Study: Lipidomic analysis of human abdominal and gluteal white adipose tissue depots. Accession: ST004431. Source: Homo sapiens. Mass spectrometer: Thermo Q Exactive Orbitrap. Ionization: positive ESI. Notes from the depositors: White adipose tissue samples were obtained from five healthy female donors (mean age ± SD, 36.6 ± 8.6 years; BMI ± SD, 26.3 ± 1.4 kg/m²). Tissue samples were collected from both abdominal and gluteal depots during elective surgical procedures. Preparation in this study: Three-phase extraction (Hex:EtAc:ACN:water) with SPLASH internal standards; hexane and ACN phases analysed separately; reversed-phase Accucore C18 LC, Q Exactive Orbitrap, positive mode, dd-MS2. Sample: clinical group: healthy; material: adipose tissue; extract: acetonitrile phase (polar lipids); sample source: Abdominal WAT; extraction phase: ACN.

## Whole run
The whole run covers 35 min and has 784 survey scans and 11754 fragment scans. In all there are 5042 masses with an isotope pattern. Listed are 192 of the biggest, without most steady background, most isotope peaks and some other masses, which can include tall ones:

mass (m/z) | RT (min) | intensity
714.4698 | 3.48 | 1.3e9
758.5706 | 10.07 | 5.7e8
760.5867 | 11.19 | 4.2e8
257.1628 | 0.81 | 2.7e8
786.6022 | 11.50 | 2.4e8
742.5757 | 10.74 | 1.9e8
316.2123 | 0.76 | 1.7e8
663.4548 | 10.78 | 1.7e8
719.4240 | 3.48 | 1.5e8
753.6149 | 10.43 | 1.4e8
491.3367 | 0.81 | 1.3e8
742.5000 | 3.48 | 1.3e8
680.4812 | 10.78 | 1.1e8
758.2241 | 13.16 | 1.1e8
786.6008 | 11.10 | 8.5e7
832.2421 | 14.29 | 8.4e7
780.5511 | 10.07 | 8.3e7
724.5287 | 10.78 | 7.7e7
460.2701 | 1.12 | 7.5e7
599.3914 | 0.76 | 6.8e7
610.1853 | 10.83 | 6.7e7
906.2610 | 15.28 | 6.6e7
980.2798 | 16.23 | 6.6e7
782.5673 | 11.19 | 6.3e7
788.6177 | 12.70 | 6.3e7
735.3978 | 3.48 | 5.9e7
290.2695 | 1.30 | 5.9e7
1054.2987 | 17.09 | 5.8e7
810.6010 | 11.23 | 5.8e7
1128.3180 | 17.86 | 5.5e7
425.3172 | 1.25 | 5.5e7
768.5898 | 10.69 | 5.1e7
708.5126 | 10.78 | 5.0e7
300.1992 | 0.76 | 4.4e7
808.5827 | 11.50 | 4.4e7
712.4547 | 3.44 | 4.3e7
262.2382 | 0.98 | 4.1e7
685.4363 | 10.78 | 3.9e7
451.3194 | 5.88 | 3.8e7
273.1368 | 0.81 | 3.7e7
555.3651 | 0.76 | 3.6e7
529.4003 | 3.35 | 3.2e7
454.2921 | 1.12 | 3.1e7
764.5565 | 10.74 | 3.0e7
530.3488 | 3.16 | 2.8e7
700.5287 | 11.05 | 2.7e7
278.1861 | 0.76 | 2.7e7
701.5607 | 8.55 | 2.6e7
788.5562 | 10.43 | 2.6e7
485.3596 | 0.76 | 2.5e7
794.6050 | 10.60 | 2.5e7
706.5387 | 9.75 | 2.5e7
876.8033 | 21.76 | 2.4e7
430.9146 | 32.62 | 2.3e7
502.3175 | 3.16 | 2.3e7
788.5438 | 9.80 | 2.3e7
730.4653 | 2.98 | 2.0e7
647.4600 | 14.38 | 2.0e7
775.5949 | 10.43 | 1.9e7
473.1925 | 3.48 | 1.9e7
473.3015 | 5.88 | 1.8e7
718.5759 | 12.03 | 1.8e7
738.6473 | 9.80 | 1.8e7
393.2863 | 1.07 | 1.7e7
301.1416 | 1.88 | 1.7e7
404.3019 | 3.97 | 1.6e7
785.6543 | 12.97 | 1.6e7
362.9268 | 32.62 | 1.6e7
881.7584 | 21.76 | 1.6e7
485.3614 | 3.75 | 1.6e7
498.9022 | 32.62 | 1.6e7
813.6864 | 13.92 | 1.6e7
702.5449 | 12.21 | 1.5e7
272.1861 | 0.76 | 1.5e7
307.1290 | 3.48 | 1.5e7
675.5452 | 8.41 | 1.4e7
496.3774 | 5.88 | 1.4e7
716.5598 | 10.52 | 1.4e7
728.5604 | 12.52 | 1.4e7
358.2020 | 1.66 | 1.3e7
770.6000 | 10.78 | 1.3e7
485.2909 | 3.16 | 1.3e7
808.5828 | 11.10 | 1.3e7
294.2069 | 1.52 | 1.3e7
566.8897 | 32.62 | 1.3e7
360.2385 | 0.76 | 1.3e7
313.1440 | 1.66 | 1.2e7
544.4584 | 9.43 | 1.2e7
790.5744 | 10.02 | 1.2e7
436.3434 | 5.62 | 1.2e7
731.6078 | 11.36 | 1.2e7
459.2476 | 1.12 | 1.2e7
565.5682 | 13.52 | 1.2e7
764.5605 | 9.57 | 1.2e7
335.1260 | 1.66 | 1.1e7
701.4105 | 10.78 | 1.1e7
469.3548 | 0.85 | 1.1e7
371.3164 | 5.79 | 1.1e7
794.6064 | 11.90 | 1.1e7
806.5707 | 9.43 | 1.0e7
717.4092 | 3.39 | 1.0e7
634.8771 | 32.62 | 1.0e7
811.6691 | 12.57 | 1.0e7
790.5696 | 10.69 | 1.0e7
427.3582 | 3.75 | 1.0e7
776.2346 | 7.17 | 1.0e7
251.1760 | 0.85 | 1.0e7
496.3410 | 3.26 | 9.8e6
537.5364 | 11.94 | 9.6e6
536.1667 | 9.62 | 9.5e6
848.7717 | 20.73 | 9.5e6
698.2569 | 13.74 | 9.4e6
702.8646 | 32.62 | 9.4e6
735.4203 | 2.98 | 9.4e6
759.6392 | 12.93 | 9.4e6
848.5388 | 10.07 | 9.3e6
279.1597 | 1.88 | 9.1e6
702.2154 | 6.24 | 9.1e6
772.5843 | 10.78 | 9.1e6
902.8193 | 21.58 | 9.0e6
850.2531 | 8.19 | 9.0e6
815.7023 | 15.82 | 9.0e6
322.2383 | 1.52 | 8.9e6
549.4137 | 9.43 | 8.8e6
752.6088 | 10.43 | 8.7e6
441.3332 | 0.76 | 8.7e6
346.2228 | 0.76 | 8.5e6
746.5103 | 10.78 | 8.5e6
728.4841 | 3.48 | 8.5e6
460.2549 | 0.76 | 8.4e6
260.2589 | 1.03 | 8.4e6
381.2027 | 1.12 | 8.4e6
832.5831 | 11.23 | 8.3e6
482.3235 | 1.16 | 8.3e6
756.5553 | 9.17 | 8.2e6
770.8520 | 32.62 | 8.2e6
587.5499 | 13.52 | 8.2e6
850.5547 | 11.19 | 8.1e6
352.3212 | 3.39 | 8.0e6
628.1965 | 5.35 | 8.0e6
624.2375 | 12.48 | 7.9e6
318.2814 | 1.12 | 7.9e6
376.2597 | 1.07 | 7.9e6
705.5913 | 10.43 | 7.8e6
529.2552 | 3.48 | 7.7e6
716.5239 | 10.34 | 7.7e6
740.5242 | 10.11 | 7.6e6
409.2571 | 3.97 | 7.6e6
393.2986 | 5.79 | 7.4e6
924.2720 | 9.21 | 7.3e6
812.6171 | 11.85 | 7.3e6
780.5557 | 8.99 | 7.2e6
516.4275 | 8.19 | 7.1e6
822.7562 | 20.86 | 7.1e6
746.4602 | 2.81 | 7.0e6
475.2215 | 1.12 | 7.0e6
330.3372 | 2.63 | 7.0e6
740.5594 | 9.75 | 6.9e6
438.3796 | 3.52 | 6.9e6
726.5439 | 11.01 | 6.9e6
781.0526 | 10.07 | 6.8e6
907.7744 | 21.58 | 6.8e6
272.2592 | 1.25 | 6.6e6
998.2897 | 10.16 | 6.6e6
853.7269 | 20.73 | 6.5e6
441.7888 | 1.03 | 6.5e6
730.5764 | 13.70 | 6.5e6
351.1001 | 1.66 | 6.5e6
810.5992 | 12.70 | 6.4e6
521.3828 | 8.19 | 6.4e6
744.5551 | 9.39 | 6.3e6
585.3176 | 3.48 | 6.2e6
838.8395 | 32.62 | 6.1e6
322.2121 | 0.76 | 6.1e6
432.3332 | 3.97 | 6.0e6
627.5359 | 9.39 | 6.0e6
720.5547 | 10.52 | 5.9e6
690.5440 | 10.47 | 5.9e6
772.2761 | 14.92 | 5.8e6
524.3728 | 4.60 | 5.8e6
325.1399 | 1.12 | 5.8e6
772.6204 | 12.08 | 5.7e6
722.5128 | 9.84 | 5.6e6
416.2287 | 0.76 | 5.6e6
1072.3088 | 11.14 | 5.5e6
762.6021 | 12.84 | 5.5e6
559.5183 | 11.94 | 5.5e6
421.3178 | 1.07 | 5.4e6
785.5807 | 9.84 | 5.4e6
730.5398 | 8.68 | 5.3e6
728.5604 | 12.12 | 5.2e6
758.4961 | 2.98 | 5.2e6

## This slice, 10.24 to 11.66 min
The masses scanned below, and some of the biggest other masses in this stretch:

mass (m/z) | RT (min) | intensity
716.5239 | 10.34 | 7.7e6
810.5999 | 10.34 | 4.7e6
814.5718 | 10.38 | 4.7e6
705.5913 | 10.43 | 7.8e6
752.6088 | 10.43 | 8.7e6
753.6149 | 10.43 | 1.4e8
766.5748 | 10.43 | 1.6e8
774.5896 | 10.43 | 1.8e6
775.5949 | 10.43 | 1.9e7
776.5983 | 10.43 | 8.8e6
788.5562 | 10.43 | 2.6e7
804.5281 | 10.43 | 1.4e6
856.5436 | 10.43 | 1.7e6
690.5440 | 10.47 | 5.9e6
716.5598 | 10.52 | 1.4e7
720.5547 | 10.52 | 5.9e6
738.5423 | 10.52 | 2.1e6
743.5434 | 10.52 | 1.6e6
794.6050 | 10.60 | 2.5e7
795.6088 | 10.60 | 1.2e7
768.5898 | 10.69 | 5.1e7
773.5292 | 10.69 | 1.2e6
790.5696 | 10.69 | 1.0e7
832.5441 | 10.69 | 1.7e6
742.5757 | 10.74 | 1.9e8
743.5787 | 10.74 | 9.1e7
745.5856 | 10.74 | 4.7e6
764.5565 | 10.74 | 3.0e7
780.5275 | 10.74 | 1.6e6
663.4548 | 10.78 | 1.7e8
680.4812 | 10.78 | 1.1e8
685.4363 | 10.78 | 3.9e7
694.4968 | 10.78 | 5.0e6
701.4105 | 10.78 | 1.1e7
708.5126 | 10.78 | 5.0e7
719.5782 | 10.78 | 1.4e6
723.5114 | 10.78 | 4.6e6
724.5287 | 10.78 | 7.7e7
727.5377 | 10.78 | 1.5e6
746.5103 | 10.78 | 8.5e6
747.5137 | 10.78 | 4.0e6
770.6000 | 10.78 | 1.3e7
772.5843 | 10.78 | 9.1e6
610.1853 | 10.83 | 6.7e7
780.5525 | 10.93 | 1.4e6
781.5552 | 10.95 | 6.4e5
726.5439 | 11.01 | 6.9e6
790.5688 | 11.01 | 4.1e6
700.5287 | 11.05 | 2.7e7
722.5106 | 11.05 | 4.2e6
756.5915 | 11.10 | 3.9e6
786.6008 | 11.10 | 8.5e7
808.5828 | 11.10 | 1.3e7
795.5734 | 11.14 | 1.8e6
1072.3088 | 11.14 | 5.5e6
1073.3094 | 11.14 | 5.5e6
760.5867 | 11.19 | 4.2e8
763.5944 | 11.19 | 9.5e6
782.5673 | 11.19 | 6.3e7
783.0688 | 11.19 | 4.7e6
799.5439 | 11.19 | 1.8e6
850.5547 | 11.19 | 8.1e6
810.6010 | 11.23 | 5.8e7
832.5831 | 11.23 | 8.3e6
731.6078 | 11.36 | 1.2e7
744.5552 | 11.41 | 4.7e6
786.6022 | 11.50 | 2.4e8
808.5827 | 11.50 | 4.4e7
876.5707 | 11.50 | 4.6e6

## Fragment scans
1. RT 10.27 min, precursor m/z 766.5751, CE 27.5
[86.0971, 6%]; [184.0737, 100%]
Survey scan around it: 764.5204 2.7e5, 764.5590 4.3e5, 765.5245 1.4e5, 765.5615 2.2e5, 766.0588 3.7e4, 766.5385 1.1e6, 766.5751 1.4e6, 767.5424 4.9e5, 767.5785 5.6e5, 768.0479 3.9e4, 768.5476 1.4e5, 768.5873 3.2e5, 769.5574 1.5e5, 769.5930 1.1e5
Level 3: PC O-36:5 | C44H80NO7P | [M+H]+. Sum composition; the individual chains are not resolved.
Peak assignments: 86.0971: C5H12N+; 184.0737: C5H15NO4P+

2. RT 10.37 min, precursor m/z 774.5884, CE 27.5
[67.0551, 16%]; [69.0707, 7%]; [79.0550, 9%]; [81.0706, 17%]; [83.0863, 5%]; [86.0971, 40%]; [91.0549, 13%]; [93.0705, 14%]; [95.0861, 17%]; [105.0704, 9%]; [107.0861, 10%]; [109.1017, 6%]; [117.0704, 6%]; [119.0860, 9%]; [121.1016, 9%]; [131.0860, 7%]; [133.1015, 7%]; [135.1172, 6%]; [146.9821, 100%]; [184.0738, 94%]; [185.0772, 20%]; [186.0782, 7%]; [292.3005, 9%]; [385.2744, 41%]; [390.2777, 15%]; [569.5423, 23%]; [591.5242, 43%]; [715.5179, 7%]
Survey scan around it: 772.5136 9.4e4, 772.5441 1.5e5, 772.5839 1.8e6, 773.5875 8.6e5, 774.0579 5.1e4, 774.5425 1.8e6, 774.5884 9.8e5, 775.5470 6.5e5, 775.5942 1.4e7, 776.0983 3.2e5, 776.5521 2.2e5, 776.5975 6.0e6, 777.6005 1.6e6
By mass alone: 135.1172 C10H15+, 133.1015 C10H13+, 131.0860 C10H11+, 121.1016 C9H13+, 119.0860 C9H11+, 117.0704 C9H9+, 109.1017 C8H13+, 107.0861 C8H11+, 105.0704 C8H9+, 95.0861 C7H11+, 93.0705 C7H9+, 91.0549 C7H7+, 86.0971 C5H12N+, 83.0863 C6H11+, 81.0706 C6H9+, 79.0550 C6H7+. No confident formula. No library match. The spectrum may be mixed.

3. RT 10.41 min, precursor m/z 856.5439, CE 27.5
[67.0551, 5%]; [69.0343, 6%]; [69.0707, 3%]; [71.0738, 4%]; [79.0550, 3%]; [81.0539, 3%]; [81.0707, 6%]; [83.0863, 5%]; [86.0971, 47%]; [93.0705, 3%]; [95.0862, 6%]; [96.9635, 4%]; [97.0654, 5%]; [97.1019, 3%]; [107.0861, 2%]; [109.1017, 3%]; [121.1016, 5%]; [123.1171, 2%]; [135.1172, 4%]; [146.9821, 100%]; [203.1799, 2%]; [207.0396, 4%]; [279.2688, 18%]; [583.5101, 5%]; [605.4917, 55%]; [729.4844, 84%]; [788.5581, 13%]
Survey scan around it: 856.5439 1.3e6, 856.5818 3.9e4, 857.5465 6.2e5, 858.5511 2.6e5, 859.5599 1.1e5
By mass alone: 95.0862 C7H11+, 86.0971 C5H12N+. Commonly read as 86.0971 (leucine or isoleucine immonium), though other structures fit. No confident formula. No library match.

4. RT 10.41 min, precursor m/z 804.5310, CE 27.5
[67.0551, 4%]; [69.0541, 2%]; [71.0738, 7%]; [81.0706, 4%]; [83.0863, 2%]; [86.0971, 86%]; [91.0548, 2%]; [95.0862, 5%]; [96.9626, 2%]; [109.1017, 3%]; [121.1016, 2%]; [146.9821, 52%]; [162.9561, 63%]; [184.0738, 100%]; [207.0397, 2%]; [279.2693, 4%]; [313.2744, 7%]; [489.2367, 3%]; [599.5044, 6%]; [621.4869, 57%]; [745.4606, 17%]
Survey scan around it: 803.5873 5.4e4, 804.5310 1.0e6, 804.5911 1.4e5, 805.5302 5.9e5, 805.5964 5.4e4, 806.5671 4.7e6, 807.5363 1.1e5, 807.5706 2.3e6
Comes out with scan 1, and together they fit one molecule, C44H80NO7P, as [M+H]+ there and [M+K]+ here. Probably PC O-36:5, C44H80NO7P, as [M+K]+. This ion alone may not settle the call. (p = 0.85).
Peak assignments: 81.0706: C6H9+; 86.0971: C5H12N+; 95.0862: C7H11+; 162.9561: C2H5KO4P+; 279.2693: C19H35O+; 313.2744: C19H37O3+; 599.5044: C39H67O4+; 745.4606: C41H71KO7P+ loss of C3H9N

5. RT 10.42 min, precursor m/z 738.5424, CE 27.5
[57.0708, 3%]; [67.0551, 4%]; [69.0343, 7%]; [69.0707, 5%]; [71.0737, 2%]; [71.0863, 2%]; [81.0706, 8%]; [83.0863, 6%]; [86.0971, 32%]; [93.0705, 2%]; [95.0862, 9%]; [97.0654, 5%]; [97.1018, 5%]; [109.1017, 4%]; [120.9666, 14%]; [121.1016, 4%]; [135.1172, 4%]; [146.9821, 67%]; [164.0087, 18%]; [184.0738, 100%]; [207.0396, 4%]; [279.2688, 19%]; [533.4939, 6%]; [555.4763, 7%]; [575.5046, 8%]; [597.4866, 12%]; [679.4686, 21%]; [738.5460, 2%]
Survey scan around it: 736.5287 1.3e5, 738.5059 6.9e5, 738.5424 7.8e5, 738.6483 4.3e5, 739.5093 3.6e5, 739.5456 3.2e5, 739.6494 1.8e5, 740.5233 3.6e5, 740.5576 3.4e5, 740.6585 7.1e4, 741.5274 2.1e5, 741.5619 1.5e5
Best ion formula, uncertain: C40H78NNaO7P+. (p = 0.78) Likely class: Glycerophospholipids. The spectrum may be mixed.
Peak assignments: 67.0551: C5H7+; 69.0343: C4H5O+; 69.0707: C5H9+; 81.0706: C6H9+; 83.0863: C6H11+; 86.0971: C5H12N+; 95.0862: C7H11+; 97.0654: C6H9O+; 97.1018: C7H13+; 109.1017: C8H13+; 121.1016: C9H13+; 135.1172: C10H15+; 146.9821: C2H5NaO4P+; 164.0087: C2H8NNaO4P+; 279.2688: C19H35O+; 533.4939: C35H65O3+; 555.4763: C35H64NaO3+; 679.4686: C37H69NaO7P+ loss of C3H9N; 738.5460: precursor

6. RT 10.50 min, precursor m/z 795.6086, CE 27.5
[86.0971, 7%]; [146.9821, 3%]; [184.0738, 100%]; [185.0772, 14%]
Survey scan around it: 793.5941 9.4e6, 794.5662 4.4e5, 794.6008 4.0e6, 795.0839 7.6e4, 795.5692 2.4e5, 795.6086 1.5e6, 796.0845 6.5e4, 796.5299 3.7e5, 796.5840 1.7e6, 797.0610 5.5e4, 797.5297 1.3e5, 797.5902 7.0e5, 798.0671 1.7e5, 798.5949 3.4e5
Probably PC O-38:5, C46H84NO7P, as [M+H]+. The selected precursor is its M+1 isotope peak. (p = 0.87)

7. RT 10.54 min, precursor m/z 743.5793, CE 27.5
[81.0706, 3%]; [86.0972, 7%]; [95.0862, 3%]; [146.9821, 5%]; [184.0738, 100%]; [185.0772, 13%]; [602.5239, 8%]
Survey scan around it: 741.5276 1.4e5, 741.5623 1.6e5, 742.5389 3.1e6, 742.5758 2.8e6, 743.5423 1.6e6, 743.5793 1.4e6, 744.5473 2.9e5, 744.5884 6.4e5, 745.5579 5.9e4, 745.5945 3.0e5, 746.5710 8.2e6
Probably PC O-34:3, C42H80NO7P, as [M+H]+. The selected precursor is its M+1 isotope peak. (p = 0.82) The spectrum may be mixed.

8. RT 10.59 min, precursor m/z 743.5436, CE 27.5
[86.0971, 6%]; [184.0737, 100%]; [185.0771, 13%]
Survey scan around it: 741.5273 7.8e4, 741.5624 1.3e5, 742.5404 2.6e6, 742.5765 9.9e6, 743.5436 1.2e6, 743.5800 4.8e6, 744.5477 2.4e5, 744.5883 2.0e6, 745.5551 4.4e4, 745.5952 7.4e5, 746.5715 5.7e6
Best ion formula, uncertain: C41H77NO8P+. The spectrum may be mixed.

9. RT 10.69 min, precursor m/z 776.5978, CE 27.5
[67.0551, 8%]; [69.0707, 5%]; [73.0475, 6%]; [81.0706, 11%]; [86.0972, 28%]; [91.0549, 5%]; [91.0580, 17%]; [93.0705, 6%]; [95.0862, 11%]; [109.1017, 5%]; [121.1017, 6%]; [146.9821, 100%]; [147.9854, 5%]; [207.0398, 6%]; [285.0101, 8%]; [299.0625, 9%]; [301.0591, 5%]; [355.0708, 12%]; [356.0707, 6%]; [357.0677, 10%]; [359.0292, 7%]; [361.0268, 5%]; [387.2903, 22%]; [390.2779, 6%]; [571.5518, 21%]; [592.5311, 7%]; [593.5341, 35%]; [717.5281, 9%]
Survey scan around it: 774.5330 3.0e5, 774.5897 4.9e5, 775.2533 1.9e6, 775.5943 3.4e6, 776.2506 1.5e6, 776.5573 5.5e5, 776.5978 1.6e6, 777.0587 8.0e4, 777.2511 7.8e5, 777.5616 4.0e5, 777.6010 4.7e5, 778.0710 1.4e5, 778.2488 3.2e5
Best ion formula, uncertain: C46H83NO6P+. This ion alone may not settle the call. The spectrum may be mixed.

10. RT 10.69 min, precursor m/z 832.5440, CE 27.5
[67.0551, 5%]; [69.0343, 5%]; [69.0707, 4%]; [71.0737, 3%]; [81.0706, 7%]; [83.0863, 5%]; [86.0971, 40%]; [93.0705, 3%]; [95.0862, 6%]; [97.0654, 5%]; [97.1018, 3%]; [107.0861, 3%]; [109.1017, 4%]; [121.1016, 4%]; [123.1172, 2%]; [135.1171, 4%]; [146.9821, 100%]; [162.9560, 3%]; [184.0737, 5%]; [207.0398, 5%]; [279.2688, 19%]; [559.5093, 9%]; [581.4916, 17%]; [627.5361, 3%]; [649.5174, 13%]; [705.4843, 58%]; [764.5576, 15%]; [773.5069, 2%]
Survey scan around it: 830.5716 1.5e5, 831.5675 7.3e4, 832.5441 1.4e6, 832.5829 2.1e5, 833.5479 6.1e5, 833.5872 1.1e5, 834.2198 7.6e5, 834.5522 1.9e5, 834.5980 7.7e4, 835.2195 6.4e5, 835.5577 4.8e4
By mass alone: 95.0862 C7H11+, 86.0971 C5H12N+, 81.0706 C6H9+. No confident formula. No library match.

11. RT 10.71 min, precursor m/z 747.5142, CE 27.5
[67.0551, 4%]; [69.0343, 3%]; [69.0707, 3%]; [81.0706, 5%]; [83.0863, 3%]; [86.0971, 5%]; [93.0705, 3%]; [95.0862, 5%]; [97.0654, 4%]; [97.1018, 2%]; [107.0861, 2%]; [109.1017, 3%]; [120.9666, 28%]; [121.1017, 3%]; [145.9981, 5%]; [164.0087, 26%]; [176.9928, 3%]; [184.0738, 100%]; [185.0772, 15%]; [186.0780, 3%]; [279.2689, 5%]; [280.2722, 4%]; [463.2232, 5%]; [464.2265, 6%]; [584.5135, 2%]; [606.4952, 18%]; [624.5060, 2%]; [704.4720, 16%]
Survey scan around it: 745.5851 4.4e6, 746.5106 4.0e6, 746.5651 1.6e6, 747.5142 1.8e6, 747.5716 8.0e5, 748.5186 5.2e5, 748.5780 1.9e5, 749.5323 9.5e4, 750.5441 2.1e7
Best ion formula, uncertain: C41H74NNaO7P+. The selected precursor is its M+1 isotope peak. (p = 0.71)

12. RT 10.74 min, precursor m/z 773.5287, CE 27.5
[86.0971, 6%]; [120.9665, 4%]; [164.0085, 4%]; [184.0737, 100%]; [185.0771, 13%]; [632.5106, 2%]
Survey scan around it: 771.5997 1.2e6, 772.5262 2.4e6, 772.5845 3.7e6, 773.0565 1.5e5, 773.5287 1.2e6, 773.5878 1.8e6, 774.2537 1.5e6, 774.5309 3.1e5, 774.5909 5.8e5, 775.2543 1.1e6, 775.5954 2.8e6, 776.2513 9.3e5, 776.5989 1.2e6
Best ion formula, uncertain: C43H76NNaO7P+. (p = 0.75) Likely class: Glycerophospholipids. The selected precursor is its M+1 isotope peak. The spectrum may be mixed.

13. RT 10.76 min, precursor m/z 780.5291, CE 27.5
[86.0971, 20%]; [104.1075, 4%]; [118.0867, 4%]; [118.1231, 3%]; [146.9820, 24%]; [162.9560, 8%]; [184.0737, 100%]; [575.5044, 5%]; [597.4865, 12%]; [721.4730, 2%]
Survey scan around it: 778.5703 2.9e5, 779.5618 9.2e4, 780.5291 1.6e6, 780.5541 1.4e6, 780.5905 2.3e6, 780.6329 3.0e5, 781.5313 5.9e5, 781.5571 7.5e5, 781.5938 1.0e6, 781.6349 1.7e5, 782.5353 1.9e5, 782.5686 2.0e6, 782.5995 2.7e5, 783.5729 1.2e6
Probably PC O-34:3, C42H80NO7P, as [M+K]+. This ion alone may not settle the call. (p = 0.73) The spectrum may be mixed.
Peak assignments: 86.0971: C5H12N+; 118.0867: C5H12NO2+; 162.9560: C2H5KO4P+; 575.5044: C37H67O4+

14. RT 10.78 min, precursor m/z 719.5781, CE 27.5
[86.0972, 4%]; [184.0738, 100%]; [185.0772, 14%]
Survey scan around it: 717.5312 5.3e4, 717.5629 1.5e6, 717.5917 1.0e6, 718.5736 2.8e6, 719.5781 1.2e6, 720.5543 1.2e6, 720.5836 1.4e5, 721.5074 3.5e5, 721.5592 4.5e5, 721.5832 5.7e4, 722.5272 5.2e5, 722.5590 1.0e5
Probably PC O-32:1, C40H80NO7P, as [M+H]+. The selected precursor is its M+1 isotope peak. (p = 0.81)

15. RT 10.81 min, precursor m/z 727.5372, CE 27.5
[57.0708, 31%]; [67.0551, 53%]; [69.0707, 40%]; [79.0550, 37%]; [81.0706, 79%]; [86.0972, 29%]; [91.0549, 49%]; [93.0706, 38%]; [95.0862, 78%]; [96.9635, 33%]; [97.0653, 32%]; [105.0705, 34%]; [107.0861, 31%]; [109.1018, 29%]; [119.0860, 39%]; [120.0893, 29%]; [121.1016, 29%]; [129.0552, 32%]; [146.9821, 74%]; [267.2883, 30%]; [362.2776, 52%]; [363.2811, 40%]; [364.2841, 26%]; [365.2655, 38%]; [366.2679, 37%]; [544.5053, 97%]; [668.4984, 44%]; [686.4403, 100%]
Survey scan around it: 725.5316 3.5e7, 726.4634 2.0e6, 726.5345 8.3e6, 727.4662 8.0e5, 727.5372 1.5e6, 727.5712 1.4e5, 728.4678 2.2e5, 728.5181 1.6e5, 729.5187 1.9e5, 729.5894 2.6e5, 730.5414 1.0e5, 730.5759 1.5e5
By mass alone: 129.0552 C6H9O3+, 121.1016 C9H13+, 119.0860 C9H11+, 109.1018 C8H13+, 107.0861 C8H11+, 105.0705 C8H9+, 97.0653 C6H9O+, 95.0862 C7H11+, 93.0706 C7H9+, 91.0549 C7H7+, 86.0972 C5H12N+, 81.0706 C6H9+. Commonly read as 91.0549 (benzyl or tropylium), 86.0972 (leucine or isoleucine immonium), though other structures fit. No confident formula. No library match.

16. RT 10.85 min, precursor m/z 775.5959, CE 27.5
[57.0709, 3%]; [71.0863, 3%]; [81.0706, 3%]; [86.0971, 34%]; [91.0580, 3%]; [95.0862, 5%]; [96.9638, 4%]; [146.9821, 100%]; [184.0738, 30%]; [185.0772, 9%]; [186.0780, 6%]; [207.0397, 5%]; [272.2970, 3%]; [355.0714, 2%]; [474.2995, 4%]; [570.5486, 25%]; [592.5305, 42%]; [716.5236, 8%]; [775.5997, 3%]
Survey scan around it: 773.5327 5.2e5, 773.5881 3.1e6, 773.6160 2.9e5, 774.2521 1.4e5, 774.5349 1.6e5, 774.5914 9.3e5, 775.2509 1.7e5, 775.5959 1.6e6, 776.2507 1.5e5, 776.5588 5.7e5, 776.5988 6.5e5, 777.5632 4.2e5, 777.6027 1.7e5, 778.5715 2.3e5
Ion formula C42H84N2O8P+; adduct and structure open. This ion alone may not settle the call. (p = 0.92).
Peak assignments: 86.0971: C5H12N+; 95.0862: C7H11+; 184.0738: C5H15NO4P+; 570.5486: C35H72NO4+; 592.5305: C37H70NO4+; 716.5236: C39H75NO8P+ loss of C3H9N; 775.5997: precursor

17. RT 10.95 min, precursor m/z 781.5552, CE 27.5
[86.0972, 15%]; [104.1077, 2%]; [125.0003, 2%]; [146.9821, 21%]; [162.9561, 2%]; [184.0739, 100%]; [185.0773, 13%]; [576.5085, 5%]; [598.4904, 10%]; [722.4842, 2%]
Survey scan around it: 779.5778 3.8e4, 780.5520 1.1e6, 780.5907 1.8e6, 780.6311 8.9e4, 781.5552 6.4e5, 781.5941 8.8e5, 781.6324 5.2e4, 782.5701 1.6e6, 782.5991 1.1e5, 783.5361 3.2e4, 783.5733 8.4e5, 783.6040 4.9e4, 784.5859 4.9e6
Best ion formula, uncertain: C42H80NNaO8P+. The selected precursor is its M+1 isotope peak. (p = 0.82) The spectrum may be mixed.

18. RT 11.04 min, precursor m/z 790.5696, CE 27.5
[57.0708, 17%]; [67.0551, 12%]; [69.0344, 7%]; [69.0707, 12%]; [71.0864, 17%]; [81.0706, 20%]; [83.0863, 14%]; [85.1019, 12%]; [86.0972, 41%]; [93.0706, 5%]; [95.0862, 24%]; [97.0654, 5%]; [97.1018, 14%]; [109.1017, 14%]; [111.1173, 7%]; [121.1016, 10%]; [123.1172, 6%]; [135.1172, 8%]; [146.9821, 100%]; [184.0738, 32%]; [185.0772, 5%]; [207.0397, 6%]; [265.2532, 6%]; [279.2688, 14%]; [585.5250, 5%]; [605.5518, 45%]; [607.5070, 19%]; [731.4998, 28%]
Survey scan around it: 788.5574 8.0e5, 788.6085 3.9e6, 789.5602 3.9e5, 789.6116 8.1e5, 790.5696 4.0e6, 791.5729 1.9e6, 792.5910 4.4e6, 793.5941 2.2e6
By mass alone: 135.1172 C10H15+, 123.1172 C9H15+, 121.1016 C9H13+, 111.1173 C8H15+, 109.1017 C8H13+, 97.1018 C7H13+, 97.0654 C6H9O+, 95.0862 C7H11+, 93.0706 C7H9+, 86.0972 C5H12N+, 85.1019 C6H13+, 83.0863 C6H11+. No confident formula. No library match.

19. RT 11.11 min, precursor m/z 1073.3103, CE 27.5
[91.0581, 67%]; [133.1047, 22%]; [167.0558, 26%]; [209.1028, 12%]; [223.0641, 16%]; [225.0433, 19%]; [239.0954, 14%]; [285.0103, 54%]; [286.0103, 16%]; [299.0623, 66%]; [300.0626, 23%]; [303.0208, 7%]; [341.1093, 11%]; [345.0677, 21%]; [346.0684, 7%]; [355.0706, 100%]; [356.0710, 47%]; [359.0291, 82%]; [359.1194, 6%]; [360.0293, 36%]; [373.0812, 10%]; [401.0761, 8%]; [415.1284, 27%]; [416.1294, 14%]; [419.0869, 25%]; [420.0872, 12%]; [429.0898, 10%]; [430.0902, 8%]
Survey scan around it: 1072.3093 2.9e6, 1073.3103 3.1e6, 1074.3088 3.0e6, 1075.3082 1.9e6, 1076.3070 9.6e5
Likely siloxane background ion. (p = 0.95)

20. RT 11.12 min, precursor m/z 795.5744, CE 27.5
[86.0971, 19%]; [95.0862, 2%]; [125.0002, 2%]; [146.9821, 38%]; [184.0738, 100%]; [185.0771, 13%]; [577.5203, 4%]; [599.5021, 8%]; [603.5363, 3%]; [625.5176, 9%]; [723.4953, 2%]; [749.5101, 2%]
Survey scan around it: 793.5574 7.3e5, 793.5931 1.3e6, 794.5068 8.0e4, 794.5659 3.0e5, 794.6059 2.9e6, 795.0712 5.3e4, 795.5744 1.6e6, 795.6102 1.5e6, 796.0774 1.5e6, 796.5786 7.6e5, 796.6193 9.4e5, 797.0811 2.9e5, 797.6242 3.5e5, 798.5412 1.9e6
Likely multiply charged ion. This ion alone may not settle the call. (p = 0.90)

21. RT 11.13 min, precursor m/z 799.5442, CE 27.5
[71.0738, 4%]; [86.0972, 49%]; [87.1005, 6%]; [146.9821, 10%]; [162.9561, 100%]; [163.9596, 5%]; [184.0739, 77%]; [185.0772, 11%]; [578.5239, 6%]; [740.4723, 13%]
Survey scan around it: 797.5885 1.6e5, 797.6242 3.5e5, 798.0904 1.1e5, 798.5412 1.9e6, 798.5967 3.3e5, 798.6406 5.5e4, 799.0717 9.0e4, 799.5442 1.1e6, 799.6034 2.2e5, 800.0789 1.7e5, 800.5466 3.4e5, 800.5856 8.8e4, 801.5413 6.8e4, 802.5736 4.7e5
A weak lead: PC O-34:2;O, C42H82NO8P, [M+K]+. The selected precursor is its M+1 isotope peak. (p = 0.62)

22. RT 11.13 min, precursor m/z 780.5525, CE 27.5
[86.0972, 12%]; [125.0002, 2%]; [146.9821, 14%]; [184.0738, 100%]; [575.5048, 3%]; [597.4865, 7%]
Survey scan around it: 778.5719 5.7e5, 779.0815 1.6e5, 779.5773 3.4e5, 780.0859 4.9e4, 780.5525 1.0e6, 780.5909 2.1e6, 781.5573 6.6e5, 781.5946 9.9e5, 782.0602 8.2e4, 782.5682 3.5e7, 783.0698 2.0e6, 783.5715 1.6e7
Best ion formula, uncertain: C42H80NNaO8P+. This ion alone may not settle the call. (p = 0.83) The spectrum may be mixed.
Peak assignments: 86.0972: C5H12N+; 146.9821: C2H5NaO4P+

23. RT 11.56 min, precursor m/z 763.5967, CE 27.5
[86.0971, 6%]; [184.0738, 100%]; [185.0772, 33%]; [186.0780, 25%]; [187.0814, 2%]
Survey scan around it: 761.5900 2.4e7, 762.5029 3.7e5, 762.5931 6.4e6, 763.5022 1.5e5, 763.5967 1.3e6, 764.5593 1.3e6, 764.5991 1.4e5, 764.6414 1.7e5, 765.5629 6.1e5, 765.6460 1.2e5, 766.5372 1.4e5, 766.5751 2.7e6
Best ion formula, uncertain: C41H84N2O8P+. (p = 0.68).
Peak assignments: 86.0971: C5H12N+; 184.0738: C5H15NO4P+

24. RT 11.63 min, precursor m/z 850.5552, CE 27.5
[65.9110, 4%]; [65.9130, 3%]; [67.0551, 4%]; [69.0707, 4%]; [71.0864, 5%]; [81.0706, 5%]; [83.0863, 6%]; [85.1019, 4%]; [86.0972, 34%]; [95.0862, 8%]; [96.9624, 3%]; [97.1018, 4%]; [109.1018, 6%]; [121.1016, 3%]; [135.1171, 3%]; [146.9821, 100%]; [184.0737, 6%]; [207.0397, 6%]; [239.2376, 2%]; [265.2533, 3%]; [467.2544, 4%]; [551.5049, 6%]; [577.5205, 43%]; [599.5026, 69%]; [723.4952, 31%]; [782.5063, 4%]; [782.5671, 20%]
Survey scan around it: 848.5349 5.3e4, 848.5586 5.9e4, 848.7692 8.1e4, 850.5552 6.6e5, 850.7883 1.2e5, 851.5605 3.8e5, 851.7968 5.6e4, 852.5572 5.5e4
By mass alone: 109.1018 C8H13+, 95.0862 C7H11+, 86.0972 C5H12N+, 83.0863 C6H11+. No confident formula. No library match.

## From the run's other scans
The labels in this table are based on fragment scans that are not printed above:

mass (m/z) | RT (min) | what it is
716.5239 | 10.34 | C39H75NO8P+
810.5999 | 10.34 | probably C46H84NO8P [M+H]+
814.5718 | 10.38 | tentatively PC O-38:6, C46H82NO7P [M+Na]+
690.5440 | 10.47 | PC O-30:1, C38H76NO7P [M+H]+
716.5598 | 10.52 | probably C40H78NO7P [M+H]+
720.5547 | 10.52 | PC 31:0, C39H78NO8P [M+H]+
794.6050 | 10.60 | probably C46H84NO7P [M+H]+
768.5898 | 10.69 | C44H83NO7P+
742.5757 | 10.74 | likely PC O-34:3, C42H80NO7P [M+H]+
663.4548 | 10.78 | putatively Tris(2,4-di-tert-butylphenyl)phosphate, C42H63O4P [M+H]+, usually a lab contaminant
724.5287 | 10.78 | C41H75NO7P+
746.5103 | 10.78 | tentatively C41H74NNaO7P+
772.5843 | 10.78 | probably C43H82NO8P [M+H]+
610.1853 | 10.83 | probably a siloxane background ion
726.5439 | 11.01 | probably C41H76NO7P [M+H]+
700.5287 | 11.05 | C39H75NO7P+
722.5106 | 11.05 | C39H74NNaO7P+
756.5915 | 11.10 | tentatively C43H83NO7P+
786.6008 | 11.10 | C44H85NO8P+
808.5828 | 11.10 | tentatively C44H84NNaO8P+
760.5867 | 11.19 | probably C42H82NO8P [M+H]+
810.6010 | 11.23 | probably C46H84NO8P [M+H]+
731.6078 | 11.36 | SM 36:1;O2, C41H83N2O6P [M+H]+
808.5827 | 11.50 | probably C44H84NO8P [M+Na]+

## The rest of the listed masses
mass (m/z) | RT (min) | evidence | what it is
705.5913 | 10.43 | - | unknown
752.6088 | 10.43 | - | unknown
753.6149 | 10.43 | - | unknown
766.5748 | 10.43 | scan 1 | PC O-36:5, C44H80NO7P [M+H]+
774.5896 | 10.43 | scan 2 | unknown
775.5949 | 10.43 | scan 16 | probably C42H84N2O8P+
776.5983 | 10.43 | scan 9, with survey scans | probably an isotope peak of 775.5949, and not the ion that its scan alone suggests
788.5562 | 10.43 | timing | probably [M+Na]+ of the molecule that gives 766.5748 (PC O-36:5)
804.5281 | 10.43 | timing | probably [M+K]+ of the molecule that gives 766.5748 (PC O-36:5)
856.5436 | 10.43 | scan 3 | unknown
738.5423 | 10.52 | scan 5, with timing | probably [M+Na]+ of the molecule that gives 716.5598 (C40H78NO7P)
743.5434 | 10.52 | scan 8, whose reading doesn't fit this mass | unknown
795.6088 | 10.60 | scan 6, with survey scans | probably an isotope peak of 794.6050
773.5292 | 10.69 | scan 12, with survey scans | probably an isotope peak of 772.5267
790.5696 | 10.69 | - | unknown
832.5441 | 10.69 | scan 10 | unknown
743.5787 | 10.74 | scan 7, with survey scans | probably an isotope peak of 742.5757
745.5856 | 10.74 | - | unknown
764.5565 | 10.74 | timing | probably [M+Na]+ of the molecule that gives 742.5757 (likely PC O-34:3)
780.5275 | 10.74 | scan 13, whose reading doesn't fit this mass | unknown
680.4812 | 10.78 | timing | probably [M+NH4]+ of the molecule that gives 663.4548 (putatively Tris(2,4-di-tert-butylphenyl)phosphate), usually a lab contaminant
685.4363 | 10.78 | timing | probably [M+Na]+ of the molecule that gives 663.4548 (putatively Tris(2,4-di-tert-butylphenyl)phosphate), usually a lab contaminant
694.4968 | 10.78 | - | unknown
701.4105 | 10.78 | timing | probably [M+K]+ of the molecule that gives 663.4548 (putatively Tris(2,4-di-tert-butylphenyl)phosphate), usually a lab contaminant
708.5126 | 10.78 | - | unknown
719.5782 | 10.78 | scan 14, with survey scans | probably an isotope peak of 718.5737
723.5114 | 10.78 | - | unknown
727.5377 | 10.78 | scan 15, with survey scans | probably an isotope peak of 724.5287
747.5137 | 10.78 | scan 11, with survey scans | probably an isotope peak of 746.5103
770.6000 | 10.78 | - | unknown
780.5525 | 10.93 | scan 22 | tentatively C42H80NNaO8P+ (the spectrum may be mixed)
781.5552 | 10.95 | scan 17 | perhaps an isotope peak of C42H80NNaO8P+
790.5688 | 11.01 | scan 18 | unknown
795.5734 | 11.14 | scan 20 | probably a multiply charged ion
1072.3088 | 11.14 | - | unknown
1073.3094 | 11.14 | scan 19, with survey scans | probably an isotope peak of 1072.3088
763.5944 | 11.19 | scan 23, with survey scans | probably an isotope peak of 760.5867, and not the ion that its scan alone suggests
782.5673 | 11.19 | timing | probably [M+Na]+ of the molecule that gives 760.5867 (C42H82NO8P)
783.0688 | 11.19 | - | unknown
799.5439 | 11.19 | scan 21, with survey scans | probably an isotope peak of 798.5406
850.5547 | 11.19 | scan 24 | unknown
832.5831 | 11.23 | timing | probably [M+Na]+ of the molecule that gives 810.6010 (C46H84NO8P)
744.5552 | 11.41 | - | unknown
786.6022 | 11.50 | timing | probably [M+H]+ of the molecule that gives 808.5827 (C44H84NO8P)
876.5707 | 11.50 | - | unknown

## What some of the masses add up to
- At 10.43 min, 3 masses probably come from one molecule, PC O-36:5 (C44H80NO7P): 766.5748 [M+H]+, 788.5562 [M+Na]+ and 804.5281 [M+K]+.
- At 10.52 min, 2 masses probably come from one molecule, C40H78NO7P: 716.5598 [M+H]+ and 738.5423 [M+Na]+.
- At 10.74 min, 2 masses probably come from one molecule, likely PC O-34:3 (C42H80NO7P): 742.5757 [M+H]+ and 764.5565 [M+Na]+.
- At 10.78 min, 4 masses probably come from one molecule, putatively Tris(2,4-di-tert-butylphenyl)phosphate (C42H63O4P), usually a lab contaminant: 663.4548 [M+H]+, 685.4363 [M+Na]+, 680.4812 [M+NH4]+ and 701.4105 [M+K]+.
- At 11.19 min, 2 masses probably come from one molecule, C42H82NO8P: 760.5867 [M+H]+ and 782.5673 [M+Na]+.
- At 11.23 min, 2 masses probably come from one molecule, C46H84NO8P: 810.6010 [M+H]+ and 832.5831 [M+Na]+.
- At 11.50 min, 2 masses probably come from one molecule, C44H84NO8P: 808.5827 [M+Na]+ and 786.6022 [M+H]+.